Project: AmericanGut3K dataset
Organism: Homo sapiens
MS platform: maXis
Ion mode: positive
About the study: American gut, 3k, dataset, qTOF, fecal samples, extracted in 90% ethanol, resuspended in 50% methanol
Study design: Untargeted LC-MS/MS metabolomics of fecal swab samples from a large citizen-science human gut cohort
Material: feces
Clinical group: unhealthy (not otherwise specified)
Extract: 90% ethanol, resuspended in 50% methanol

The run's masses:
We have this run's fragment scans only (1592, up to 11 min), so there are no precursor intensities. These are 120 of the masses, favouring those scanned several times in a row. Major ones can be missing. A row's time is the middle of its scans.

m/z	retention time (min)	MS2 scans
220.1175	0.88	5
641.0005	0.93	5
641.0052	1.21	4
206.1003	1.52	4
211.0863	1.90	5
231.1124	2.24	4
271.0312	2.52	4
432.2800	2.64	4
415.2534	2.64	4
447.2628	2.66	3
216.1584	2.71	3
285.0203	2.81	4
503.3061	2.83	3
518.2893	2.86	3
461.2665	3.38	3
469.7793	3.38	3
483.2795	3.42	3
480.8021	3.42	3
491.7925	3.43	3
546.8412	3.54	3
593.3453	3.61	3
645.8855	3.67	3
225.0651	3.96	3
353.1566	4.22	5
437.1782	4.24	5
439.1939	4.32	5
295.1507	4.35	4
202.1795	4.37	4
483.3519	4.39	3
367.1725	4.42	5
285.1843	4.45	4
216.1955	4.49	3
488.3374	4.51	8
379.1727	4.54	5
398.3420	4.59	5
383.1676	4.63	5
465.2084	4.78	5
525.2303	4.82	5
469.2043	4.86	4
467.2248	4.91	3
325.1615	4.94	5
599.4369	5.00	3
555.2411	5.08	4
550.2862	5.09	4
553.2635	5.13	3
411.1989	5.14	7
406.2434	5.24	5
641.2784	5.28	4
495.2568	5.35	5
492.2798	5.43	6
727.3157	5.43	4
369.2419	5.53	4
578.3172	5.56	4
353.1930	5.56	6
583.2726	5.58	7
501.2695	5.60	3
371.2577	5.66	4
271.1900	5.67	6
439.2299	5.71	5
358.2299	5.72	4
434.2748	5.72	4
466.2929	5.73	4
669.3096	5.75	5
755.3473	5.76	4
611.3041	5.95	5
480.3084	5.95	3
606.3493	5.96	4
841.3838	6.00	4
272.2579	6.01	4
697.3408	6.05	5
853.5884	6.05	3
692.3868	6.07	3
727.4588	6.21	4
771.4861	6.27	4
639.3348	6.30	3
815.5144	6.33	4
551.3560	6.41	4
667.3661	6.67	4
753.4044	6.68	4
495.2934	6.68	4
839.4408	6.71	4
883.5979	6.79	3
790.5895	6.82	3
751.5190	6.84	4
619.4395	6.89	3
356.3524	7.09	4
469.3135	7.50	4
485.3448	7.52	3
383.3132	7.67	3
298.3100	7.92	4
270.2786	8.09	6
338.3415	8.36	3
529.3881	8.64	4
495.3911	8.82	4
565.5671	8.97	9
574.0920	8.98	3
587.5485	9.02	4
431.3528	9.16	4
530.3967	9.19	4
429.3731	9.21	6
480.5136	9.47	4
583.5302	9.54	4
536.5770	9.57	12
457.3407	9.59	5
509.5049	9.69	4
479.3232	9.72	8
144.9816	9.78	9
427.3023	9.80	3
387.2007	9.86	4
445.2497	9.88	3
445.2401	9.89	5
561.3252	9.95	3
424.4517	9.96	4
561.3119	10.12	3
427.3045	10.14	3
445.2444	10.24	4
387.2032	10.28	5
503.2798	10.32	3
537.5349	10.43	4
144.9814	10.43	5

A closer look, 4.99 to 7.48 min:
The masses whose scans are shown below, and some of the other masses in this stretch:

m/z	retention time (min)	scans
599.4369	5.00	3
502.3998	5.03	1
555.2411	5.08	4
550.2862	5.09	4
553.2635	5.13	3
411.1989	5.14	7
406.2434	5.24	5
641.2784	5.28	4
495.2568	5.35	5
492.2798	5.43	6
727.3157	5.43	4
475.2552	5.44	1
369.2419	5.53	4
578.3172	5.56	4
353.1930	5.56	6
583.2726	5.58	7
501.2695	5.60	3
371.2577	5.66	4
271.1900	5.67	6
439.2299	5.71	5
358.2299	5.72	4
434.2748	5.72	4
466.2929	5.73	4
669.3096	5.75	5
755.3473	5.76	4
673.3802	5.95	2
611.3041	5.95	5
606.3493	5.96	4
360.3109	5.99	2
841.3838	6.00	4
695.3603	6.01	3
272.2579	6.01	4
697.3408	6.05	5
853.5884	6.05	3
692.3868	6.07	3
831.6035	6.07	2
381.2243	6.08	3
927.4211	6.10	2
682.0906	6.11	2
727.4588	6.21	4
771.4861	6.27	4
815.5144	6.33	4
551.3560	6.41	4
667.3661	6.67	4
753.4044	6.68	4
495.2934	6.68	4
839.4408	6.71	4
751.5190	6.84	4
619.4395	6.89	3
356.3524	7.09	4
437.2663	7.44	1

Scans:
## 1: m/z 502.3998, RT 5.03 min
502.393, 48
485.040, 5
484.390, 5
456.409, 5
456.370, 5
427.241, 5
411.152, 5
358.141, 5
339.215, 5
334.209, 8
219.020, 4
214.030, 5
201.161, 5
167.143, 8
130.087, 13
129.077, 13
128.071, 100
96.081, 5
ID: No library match. Formula candidates: C26H58NNaO4P+ 0.12. Low-mass fragments fit 128.071 C6H10NO2+, 96.081 C6H10N+.

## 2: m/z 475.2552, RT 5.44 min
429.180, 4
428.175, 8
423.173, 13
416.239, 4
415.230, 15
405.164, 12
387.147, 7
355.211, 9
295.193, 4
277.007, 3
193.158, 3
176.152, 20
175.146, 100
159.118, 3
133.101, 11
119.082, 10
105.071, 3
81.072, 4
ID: Best ion formula, uncertain: C23H39O10+. This ion alone may not settle the call.

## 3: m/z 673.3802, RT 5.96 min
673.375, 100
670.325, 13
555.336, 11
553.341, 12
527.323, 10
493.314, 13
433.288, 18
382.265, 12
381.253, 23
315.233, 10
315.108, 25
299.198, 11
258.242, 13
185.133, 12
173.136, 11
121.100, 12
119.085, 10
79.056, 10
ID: Best ion formula, uncertain: C32H58NaO13+. A better scan would help confirm this.

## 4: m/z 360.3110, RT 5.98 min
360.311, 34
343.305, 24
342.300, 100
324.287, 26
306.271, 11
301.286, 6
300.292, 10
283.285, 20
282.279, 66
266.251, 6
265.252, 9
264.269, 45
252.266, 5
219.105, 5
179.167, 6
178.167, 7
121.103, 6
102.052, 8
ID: Tentatively the lipid Cer 20:0;O3 (C20H41NO4, [M+H]+).
Assigned peaks:
360.311 = C20H42NO4+ (precursor)
342.300 = C20H40NO3+ (loss of H2O)
324.287 = C20H38NO2+ (loss of 2 H2O)
282.279 = C18H36NO+ (loss of C2H6O3)
265.252 = C18H33O+
264.269 = C18H34N+
252.266 = C17H34N+

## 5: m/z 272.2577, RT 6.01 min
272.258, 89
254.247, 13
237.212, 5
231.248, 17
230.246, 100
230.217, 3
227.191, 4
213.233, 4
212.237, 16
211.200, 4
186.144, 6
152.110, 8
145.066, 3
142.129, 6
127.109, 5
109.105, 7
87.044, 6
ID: Ion formula C16H34NO2+; adduct and structure open. A better scan would help confirm this.
Assigned peaks:
272.258 = C16H34NO2+ (precursor)
254.247 = C16H32NO+ (loss of H2O)
230.246 = C14H32NO+ (loss of C2H2O)
212.237 = C14H30N+ (loss of C2H4O2)
87.044 = C4H7O2+
Ranked candidates for C16H33NO2 [M+H]+:
N-dodecyl-N-(2-hydroxyethyl)acetamide, CCCCCCCCCCCCN(CCO)C(C)=O 0.13
3-dehydrohexadecasphinganine, CCCCCCCCCCCCCC(=O)C(N)CO 0.03
none of these 0.84

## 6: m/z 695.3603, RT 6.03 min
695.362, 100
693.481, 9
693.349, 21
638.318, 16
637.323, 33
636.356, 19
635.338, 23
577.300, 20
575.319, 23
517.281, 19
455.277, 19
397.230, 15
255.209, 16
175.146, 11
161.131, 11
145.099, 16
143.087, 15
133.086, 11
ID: Best ion formula, uncertain: C36H55O13+. A better scan would help confirm this.

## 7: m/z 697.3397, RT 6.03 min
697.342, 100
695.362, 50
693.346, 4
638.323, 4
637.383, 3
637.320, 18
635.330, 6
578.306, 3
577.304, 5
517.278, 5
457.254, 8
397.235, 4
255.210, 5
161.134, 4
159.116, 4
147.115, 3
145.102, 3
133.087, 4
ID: Best ion formula, uncertain: C33H54NaO14+. A better scan would help confirm this.

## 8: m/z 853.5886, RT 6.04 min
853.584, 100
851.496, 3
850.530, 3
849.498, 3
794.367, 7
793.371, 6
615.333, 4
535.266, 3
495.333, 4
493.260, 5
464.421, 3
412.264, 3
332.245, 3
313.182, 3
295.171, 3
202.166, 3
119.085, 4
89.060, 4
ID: Best ion formula, uncertain: C42H86NaO15+. This ion alone may not settle the call.

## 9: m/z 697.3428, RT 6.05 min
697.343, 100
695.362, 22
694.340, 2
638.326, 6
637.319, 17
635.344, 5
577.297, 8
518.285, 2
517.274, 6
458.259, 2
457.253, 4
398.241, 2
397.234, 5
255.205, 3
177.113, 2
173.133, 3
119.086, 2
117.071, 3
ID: Best ion formula, uncertain: C33H54NaO14+. A better scan would help confirm this.
Assigned peaks:
697.343 = C33H54NaO14+ (precursor)
518.285 = C27H43NaO8+•
517.274 = C27H42NaO8+
457.253 = C25H38NaO6+
398.241 = C23H35NaO4+•
397.234 = C23H34NaO4+

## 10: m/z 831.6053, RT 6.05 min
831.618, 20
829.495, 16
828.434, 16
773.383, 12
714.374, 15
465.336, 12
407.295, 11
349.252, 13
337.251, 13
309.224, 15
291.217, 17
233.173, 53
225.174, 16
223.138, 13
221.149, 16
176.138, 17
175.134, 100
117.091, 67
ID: [M+H]+ of C42H86O15, probably CC(O)COC(C)COC(C)COC(C)COC(C)COC(C)COC(C)COC(C)COC(C)COC(C)COC(C)COC(C)COC(C)COC(C)CO. A better scan would help confirm this.
Assigned peaks:
407.295 = C28H39O2+
349.252 = C25H33O+
337.251 = C24H33O+
309.224 = C15H33O6+
291.217 = C15H31O5+
233.173 = C12H25O4+
175.134 = C9H19O3+
117.091 = C6H13O2+
Ranked candidates for C42H86O15 [M+H]+:
CC(O)COC(C)COC(C)COC(C)COC(C)COC(C)COC(C)COC(C)COC(C)COC(C)COC(C)COC(C)COC(C)COC(C)CO 0.71
none of these 0.29

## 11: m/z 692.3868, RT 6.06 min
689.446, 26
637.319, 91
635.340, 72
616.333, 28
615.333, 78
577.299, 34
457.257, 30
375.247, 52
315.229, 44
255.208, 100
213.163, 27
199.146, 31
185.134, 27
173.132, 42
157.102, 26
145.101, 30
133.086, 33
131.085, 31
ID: Best ion formula, uncertain: C33H58NO14+. A better scan would help confirm this.

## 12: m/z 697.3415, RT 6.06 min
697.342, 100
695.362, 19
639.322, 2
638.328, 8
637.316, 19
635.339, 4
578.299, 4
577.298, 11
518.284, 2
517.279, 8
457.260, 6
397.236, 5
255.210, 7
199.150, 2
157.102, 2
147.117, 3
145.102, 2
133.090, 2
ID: Best ion formula, uncertain: C33H54NaO14+. A better scan would help confirm this.
Assigned peaks:
697.342 = C33H54NaO14+ (precursor)
637.316 = C31H50NaO12+ (loss of C2H4O2)
635.339 = C32H52NaO11+ (loss of CH2O3)
517.279 = C27H42NaO8+
397.236 = C23H34NaO4+
255.210 = C19H27+
147.117 = C11H15+

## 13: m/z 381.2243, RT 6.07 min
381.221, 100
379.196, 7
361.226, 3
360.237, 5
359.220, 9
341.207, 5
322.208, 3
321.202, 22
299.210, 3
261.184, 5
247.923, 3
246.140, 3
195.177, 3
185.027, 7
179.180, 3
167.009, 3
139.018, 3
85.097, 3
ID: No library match. No confident formula. Losses from the precursor: C2H4O2 to 321.202.

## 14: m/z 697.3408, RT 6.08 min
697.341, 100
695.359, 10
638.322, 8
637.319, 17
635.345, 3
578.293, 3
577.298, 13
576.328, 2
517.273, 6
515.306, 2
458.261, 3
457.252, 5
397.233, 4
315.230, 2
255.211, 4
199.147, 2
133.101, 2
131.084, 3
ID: Best ion formula, uncertain: C33H54NaO14+. A better scan would help confirm this.
Assigned peaks:
697.341 = C33H54NaO14+ (precursor)
637.319 = C31H50NaO12+ (loss of C2H4O2)
517.273 = C27H42NaO8+
515.306 = C23H47O12+
458.261 = C25H39NaO6+•
457.252 = C25H38NaO6+
397.233 = C23H34NaO4+
255.211 = C19H27+
199.147 = C15H19+
133.101 = C10H13+

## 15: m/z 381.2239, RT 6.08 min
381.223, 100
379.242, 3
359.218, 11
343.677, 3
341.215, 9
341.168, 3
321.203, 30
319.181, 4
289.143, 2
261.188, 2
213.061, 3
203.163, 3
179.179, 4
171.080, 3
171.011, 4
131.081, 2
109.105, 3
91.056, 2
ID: Best ion formula, uncertain: C19H34NaO6+. A better scan would help confirm this.
Assigned peaks:
381.223 = C19H34NaO6+ (precursor)
321.203 = C17H30NaO4+ (loss of C2H4O2)
203.163 = C11H23O3+
179.179 = C13H23+
171.080 = C12H11O+

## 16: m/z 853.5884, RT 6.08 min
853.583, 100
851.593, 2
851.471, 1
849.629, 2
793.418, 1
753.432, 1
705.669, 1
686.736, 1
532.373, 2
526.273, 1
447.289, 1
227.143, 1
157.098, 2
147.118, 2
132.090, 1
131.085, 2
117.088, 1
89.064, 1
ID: Elutes with scan 10, and the two masses fit one molecule, C42H86O15, as [M+H]+ there and [M+Na]+ here. That would make the ion C42H86NaO15+.

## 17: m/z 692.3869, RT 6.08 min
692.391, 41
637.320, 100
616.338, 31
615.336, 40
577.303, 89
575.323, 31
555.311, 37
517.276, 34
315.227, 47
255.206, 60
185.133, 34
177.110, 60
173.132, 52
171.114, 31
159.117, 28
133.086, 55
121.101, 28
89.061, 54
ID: Best ion formula, uncertain: C33H58NO14+. A better scan would help confirm this.

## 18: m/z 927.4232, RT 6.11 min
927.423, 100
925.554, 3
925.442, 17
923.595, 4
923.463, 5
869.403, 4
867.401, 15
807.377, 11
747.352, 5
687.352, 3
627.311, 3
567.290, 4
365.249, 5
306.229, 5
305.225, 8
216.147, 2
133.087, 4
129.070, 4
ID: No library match. No confident formula. Losses from the precursor: C2H4O2 to 867.401. Low-mass fragments fit 129.070 C10H9+.

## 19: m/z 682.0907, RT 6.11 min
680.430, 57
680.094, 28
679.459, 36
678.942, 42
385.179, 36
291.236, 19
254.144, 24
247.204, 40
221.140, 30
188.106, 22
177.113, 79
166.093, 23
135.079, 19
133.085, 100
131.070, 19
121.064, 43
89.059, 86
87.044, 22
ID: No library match. No confident formula. Low-mass fragments fit 131.070 C6H11O3+, 89.059 C4H9O2+, 87.044 C4H7O2+. Commonly read as 89.059 (polyethylene glycol unit), though other structures fit.

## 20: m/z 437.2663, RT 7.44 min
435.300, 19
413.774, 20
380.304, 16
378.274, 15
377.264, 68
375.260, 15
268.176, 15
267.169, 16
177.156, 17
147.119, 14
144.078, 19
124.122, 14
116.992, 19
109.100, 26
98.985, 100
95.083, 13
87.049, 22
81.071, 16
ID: Best ion formula, uncertain: C21H42O7P+.

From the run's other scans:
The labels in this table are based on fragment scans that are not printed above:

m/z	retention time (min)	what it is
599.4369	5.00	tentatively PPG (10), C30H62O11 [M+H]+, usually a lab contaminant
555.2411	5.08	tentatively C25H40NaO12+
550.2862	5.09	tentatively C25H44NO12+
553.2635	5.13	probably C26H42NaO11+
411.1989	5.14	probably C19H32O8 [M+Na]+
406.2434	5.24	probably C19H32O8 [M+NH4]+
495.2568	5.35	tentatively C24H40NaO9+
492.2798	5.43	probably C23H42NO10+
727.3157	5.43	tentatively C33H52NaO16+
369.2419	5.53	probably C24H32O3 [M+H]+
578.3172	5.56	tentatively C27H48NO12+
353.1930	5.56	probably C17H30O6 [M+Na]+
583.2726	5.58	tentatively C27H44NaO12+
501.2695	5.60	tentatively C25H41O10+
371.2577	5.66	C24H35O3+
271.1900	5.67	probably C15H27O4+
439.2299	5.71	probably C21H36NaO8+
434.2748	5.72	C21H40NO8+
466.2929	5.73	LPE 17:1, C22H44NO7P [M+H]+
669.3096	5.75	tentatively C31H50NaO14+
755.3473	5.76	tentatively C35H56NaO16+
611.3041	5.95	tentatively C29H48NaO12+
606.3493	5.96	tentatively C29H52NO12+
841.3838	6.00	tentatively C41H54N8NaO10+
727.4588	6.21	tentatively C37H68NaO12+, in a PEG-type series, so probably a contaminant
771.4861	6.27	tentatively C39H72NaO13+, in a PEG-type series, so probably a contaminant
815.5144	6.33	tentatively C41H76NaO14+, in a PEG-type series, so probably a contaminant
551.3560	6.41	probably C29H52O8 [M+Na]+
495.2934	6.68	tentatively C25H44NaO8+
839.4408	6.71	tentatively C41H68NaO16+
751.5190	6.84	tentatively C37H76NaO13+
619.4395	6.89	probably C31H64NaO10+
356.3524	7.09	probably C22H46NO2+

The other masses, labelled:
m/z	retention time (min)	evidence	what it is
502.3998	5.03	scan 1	no label
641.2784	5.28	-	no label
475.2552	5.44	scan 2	tentatively C23H39O10+
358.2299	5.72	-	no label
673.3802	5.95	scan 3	tentatively C32H58NaO13+
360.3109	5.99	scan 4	tentatively Cer 20:0;O3, C20H41NO4 [M+H]+
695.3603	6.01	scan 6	tentatively C36H55O13+
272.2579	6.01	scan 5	probably C16H34NO2+
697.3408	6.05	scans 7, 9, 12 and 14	tentatively C33H54NaO14+
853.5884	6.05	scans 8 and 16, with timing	probably [M+Na]+ of the molecule that gives 831.6035 (C42H86O15), usually a lab contaminant
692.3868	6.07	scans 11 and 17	tentatively C33H58NO14+
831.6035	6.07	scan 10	likely CC(O)COC(C)COC(C)COC(C)COC(C)COC(C)COC(C)COC(C)COC(C)COC(C)COC(C)COC(C)COC(C)COC(C)CO, C42H86O15 [M+H]+, usually a lab contaminant
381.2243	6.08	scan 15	tentatively C19H34NaO6+
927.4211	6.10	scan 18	no label
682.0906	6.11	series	probably an ethoxylated polymer, one of a series 44.026 Da apart in neutral mass
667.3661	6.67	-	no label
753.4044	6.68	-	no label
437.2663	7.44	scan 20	tentatively C21H42O7P+

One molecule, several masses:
- At 6.07 min, 2 masses probably come from one molecule, likely CC(O)COC(C)COC(C)COC(C)COC(C)COC(C)COC(C)COC(C)COC(C)COC(C)COC(C)COC(C)COC(C)COC(C)CO (C42H86O15), usually a lab contaminant: 831.6035 [M+H]+ and 853.5884 [M+Na]+.